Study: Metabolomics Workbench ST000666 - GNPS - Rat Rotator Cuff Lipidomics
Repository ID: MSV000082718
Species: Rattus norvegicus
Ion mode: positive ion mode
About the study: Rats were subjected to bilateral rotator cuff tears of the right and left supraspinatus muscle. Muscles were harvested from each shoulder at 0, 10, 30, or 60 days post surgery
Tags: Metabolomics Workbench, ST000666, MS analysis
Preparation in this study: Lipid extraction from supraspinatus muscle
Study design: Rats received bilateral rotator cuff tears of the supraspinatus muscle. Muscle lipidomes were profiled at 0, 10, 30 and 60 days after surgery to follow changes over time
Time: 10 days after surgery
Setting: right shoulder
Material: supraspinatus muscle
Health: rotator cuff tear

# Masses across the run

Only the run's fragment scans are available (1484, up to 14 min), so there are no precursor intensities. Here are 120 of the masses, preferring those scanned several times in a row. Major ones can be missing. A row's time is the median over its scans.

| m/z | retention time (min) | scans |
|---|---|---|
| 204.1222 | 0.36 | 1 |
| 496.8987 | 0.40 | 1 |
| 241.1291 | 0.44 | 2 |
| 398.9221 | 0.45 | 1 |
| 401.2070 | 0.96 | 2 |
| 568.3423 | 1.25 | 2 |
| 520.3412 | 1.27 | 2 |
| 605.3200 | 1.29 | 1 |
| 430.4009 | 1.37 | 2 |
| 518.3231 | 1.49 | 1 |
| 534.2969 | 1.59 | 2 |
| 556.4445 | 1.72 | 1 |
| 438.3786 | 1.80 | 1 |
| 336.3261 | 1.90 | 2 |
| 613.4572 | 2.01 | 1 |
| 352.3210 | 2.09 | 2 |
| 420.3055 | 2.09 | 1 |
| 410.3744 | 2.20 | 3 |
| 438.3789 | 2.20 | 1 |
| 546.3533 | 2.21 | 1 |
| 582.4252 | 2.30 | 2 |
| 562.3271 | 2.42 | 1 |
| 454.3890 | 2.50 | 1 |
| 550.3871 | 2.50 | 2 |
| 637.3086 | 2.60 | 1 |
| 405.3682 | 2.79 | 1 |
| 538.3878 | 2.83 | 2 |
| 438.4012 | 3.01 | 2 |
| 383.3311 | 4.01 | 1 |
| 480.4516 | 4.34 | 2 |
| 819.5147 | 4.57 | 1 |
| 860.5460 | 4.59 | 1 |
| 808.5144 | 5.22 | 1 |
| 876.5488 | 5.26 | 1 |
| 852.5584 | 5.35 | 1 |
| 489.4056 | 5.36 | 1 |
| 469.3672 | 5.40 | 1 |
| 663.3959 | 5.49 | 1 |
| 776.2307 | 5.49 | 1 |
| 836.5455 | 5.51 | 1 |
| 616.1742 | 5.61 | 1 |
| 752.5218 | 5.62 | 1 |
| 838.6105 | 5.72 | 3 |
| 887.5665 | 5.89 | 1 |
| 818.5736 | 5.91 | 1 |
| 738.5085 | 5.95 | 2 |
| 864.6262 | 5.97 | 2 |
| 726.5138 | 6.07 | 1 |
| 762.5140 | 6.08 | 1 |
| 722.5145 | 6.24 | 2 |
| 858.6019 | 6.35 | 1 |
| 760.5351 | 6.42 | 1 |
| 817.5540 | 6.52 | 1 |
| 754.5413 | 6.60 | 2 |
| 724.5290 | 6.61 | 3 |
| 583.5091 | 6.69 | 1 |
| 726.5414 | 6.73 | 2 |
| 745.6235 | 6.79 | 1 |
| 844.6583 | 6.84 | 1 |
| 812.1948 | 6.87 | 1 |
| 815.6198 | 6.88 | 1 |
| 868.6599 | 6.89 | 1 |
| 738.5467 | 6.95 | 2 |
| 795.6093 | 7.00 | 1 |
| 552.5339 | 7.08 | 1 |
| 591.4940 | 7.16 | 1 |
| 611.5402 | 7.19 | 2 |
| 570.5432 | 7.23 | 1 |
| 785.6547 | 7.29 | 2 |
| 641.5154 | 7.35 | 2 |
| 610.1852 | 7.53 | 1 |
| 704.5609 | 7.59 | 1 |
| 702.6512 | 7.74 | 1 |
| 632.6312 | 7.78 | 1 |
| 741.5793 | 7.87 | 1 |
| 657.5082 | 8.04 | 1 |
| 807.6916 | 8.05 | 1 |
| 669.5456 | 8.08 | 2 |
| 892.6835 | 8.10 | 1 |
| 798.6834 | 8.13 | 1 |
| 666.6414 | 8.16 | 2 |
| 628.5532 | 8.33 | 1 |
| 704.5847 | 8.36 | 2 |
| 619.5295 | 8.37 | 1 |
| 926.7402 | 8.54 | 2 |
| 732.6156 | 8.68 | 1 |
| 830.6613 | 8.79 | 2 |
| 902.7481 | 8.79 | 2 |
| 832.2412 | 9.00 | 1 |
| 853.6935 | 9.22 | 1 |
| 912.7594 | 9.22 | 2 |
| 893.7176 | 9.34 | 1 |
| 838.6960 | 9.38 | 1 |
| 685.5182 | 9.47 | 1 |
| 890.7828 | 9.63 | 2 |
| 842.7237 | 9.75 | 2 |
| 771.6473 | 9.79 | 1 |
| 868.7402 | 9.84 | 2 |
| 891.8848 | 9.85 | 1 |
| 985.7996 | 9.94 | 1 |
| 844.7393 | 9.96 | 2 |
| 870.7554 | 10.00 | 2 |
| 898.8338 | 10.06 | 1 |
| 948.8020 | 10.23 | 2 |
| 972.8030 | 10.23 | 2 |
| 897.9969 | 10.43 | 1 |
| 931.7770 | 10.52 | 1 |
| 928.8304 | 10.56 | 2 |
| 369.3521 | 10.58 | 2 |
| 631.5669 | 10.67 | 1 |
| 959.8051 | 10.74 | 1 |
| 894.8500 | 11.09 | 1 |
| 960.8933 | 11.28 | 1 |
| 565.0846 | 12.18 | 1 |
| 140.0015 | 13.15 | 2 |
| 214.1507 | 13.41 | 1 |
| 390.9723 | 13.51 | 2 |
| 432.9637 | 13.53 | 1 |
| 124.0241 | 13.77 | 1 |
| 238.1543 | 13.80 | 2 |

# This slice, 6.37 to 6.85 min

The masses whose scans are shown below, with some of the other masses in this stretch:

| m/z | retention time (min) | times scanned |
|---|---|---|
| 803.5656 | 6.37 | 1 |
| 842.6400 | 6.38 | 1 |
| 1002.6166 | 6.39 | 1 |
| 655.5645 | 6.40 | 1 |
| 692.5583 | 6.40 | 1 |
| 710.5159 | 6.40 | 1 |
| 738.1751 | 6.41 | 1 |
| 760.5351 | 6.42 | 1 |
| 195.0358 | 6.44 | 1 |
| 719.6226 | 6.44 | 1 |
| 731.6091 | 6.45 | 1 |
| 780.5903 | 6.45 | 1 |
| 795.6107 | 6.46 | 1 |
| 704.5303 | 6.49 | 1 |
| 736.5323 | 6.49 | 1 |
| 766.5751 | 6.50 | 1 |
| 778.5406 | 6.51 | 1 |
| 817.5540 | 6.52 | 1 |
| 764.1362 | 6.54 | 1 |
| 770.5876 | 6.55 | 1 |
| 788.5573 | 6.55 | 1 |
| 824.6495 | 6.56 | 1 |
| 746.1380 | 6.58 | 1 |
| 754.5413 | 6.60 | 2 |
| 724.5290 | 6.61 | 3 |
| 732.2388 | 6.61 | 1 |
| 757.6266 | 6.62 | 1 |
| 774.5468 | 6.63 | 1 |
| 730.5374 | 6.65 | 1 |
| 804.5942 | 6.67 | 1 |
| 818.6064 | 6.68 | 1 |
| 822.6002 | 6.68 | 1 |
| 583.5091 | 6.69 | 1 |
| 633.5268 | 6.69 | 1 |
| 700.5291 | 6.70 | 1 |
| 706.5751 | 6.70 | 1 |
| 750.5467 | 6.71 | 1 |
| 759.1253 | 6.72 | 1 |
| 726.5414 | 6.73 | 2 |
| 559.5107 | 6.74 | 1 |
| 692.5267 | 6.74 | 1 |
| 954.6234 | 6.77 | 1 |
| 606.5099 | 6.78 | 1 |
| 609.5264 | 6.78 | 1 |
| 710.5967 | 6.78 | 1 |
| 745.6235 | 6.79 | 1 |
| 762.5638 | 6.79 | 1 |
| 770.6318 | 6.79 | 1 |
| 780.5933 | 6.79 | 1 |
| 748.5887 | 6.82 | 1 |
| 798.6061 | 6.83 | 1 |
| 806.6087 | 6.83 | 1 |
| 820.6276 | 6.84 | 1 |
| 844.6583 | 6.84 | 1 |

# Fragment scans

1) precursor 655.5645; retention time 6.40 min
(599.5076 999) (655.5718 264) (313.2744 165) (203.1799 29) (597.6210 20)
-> Likely inorganic or metal-containing ion. Confidence 0.80.

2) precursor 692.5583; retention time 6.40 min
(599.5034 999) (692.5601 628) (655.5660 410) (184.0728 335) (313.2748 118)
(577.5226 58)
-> Likely inorganic or metal-containing ion. Confidence 0.80.

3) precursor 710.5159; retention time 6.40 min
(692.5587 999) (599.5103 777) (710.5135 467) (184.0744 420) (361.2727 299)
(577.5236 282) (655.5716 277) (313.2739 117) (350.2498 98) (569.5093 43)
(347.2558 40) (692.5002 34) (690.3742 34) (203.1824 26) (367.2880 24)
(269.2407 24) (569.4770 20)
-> Composition C40H73NO7P+; not identified further. A better scan would help confirm this.

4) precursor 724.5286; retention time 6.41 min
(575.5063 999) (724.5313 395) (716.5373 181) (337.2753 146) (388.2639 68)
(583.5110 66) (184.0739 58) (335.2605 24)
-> Peaks explained: 575.5063 C37H67O4+, 337.2753 C21H37O3+. Best ion formula, uncertain: C41H75NO7P+. Confidence 0.81. Likely class: Glycerophospholipids.

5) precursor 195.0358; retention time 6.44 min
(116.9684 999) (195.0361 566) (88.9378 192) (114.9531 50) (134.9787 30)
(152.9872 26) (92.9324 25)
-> Likely inorganic or metal-containing ion. Confidence 0.80.

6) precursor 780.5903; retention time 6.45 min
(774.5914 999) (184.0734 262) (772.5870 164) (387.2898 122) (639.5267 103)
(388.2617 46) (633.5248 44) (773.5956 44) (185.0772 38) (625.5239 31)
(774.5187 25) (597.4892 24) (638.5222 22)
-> Assigned product ions: 388.2617 C20H39NO4P+, 387.2898 C25H39O3+, 184.0734 C5H15NO4P+. Best ion formula, uncertain: C45H83NO7P+.

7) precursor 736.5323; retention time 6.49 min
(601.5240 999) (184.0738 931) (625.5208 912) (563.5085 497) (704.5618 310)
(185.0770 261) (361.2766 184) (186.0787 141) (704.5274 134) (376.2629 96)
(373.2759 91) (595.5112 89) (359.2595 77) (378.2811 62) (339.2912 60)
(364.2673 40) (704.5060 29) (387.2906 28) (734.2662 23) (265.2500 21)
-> Best ion formula, uncertain: C42H75NO7P+. A better scan would help confirm this. Confidence 0.80.

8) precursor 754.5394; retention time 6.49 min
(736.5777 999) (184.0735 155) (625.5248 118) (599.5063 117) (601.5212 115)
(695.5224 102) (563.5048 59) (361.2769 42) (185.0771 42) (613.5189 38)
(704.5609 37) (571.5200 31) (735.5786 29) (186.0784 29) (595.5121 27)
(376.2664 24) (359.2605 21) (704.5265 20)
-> Fragments: 599.5063 C39H67O4+, 184.0735 C5H15NO4P+. Best ion formula, uncertain: C42H77NO8P+.

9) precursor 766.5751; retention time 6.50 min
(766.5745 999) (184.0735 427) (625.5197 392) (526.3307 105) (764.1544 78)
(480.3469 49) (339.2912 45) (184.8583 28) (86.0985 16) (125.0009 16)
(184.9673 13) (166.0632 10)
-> Fragments: 526.3307 C28H49NO6P+, 184.0735 C5H15NO4P+. ether phosphatidylcholine; PC O-36:5; C44H80NO7P; [M+H]+. Sum composition; the individual chains are not resolved.

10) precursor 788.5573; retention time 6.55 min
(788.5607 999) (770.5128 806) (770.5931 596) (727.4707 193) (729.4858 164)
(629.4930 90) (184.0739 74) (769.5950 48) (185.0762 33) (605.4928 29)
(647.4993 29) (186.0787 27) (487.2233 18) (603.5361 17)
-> Comes out with scan 9, and together they fit one molecule, C44H80NO7P, as [M+H]+ there and [M+Na]+ here. So this ion is probably C44H80NNaO7P+.

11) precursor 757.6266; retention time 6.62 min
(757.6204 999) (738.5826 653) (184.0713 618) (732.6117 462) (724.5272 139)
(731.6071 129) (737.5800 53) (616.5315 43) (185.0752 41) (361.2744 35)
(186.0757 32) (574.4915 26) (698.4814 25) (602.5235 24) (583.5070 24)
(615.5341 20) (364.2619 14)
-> Composition C43H86N2O6P+; not identified further. A better scan would help confirm this.

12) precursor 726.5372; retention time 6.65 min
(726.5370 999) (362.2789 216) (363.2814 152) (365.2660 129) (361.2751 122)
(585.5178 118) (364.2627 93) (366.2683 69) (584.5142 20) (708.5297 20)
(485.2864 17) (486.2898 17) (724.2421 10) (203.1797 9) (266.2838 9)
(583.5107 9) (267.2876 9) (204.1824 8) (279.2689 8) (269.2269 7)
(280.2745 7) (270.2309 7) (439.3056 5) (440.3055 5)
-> Precursor loses C2H8NO4P to 585.5178. No confident formula. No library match.

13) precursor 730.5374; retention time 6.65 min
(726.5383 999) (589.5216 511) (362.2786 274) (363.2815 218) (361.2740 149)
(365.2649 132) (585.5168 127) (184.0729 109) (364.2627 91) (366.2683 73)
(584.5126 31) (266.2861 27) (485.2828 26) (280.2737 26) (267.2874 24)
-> Precursor loses C2H8NO4P to 589.5216. Fragment formulas: 589.5216 C38H69O4+, 361.2740 C23H37O3+, 184.0729 C5H15NO4P+. Composition C40H77NO8P+; not identified further.

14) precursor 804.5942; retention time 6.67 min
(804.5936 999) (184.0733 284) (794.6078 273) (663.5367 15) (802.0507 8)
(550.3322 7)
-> Best ion formula, uncertain: C47H83NO7P+. A better scan would help confirm this. Confidence 0.77.

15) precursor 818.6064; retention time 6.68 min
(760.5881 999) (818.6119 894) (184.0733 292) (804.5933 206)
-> Peaks explained: 804.5933 C47H83NO7P+, 184.0733 C5H15NO4P+. Best ion formula, uncertain: C48H85NO7P+.

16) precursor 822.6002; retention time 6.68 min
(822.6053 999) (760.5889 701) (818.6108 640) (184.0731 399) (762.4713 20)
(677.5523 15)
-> Best ion formula, uncertain: C47H85NO8P+.

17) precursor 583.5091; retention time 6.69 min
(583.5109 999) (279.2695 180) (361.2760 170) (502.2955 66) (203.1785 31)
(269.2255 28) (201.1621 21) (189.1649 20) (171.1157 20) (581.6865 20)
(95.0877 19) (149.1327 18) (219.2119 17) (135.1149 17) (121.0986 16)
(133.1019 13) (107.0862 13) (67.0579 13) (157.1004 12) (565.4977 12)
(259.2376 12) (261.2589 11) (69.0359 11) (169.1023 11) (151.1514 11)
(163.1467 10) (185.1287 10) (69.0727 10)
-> Fragments: 361.2760 C23H37O3+, 279.2695 C19H35O+, 189.1649 C14H21+, 149.1327 C11H17+. Best ion formula, uncertain: C39H67O3+. Confidence 0.54.

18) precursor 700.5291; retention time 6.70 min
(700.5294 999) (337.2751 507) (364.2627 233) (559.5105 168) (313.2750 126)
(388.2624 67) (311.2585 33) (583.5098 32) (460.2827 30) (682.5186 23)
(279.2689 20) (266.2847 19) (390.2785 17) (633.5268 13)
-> Precursor loses C2H8NO4P to 559.5105. Fragment formulas: 559.5105 C37H67O3+, 460.2827 C23H43NO6P+, 388.2624 C20H39NO4P+, 337.2751 C21H37O3+, 313.2750 C19H37O3+, 311.2585 C19H35O3+. A weak lead: PE O-34:3, C39H74NO7P, [M+H]+. Confidence 0.57.

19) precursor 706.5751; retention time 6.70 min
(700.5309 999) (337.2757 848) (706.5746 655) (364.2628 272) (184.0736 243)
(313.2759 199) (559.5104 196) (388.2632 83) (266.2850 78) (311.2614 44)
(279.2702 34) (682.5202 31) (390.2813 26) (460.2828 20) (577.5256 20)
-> Fragments: 559.5104 C37H67O3+, 337.2757 C21H37O3+, 313.2759 C19H37O3+, 184.0736 C5H15NO4P+. Best ion formula, uncertain: C39H81NO7P+. Confidence 0.78. Likely class: Glycerophospholipids.

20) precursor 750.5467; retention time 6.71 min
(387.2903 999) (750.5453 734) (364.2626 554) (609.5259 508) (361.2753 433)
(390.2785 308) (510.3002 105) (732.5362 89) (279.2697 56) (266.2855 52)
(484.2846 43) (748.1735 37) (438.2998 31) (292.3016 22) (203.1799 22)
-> Fragments: 387.2903 C25H39O3+, 364.2626 C18H39NO4P+. Likely formula C43H76NO7P ([M+H]+, ion C43H77NO7P+). Confidence 0.99. Likely class: Glycerophospholipids.

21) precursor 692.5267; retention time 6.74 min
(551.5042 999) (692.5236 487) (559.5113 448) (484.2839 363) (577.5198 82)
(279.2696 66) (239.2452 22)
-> Assigned ions: 551.5042 C35H67O4+, 279.2696 C19H35O+. Level 3: PE 32:0 | C37H74NO8P | [M+H]+. Only the total of carbons and double bonds is known.

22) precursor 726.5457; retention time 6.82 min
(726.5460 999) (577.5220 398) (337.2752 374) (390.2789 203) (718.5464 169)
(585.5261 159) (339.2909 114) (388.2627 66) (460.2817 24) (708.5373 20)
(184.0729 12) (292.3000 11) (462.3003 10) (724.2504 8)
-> Assigned product ions: 577.5220 C37H69O4+, 337.2752 C21H37O3+. Likely formula C41H76NO7P ([M+H]+, ion C41H77NO7P+). Confidence 0.97. Likely class: Glycerophospholipids.

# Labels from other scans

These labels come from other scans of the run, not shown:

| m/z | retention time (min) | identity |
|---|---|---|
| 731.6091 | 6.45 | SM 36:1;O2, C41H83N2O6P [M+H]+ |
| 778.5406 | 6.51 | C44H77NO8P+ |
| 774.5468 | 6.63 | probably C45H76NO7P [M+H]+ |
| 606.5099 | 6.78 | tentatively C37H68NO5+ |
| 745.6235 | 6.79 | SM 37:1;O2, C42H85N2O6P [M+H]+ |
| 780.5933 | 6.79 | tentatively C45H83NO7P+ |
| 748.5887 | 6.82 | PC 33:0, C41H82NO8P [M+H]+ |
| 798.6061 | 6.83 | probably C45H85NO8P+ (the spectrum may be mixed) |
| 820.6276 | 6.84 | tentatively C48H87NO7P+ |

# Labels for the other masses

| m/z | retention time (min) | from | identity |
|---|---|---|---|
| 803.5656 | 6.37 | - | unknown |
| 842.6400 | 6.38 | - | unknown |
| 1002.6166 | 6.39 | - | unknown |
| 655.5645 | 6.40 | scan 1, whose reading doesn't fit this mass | unknown |
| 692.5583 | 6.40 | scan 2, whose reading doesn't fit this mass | unknown |
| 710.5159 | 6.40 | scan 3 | probably C40H73NO7P+ |
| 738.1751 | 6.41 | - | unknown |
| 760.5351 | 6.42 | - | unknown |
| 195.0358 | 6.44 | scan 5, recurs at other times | probably an inorganic or metal-containing ion (perhaps background, or a peak's tail) |
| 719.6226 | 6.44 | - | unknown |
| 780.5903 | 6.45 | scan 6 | tentatively C45H83NO7P+ |
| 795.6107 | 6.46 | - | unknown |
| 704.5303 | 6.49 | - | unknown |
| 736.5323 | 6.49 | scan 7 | tentatively C42H75NO7P+ |
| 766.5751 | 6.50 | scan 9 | PC O-36:5, C44H80NO7P [M+H]+ |
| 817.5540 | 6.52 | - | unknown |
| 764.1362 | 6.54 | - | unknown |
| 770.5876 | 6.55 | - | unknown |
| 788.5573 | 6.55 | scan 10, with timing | probably [M+Na]+ of the molecule that gives 766.5751 (PC O-36:5) |
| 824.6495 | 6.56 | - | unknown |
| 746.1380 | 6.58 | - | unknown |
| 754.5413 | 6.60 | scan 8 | tentatively C42H77NO8P+ |
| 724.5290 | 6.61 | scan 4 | tentatively C41H75NO7P+ |
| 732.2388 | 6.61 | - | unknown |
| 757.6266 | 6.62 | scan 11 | probably C43H86N2O6P+ |
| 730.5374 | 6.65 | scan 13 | probably C40H77NO8P+ |
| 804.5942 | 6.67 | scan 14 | tentatively C47H83NO7P+ |
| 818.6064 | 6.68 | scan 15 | tentatively C48H85NO7P+ |
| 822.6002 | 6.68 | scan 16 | tentatively C47H85NO8P+ |
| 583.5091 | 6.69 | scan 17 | tentatively C39H67O3+ |
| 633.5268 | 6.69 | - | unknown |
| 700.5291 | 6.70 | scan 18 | tentatively PE O-34:3, C39H74NO7P [M+H]+ |
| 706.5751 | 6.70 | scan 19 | tentatively C39H81NO7P+ |
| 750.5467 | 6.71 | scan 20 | probably C43H76NO7P [M+H]+ |
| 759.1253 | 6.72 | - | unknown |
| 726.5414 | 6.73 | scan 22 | probably C41H76NO7P [M+H]+ |
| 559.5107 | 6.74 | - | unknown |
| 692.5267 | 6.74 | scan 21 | PE 32:0, C37H74NO8P [M+H]+ |
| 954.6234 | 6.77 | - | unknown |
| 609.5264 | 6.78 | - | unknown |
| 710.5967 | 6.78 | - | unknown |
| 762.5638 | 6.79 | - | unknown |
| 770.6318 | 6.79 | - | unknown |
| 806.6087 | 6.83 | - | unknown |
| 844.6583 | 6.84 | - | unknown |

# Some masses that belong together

- At 6.50 min, 2 masses probably come from one molecule, PC O-36:5 (C44H80NO7P): 766.5751 [M+H]+ and 788.5573 [M+Na]+.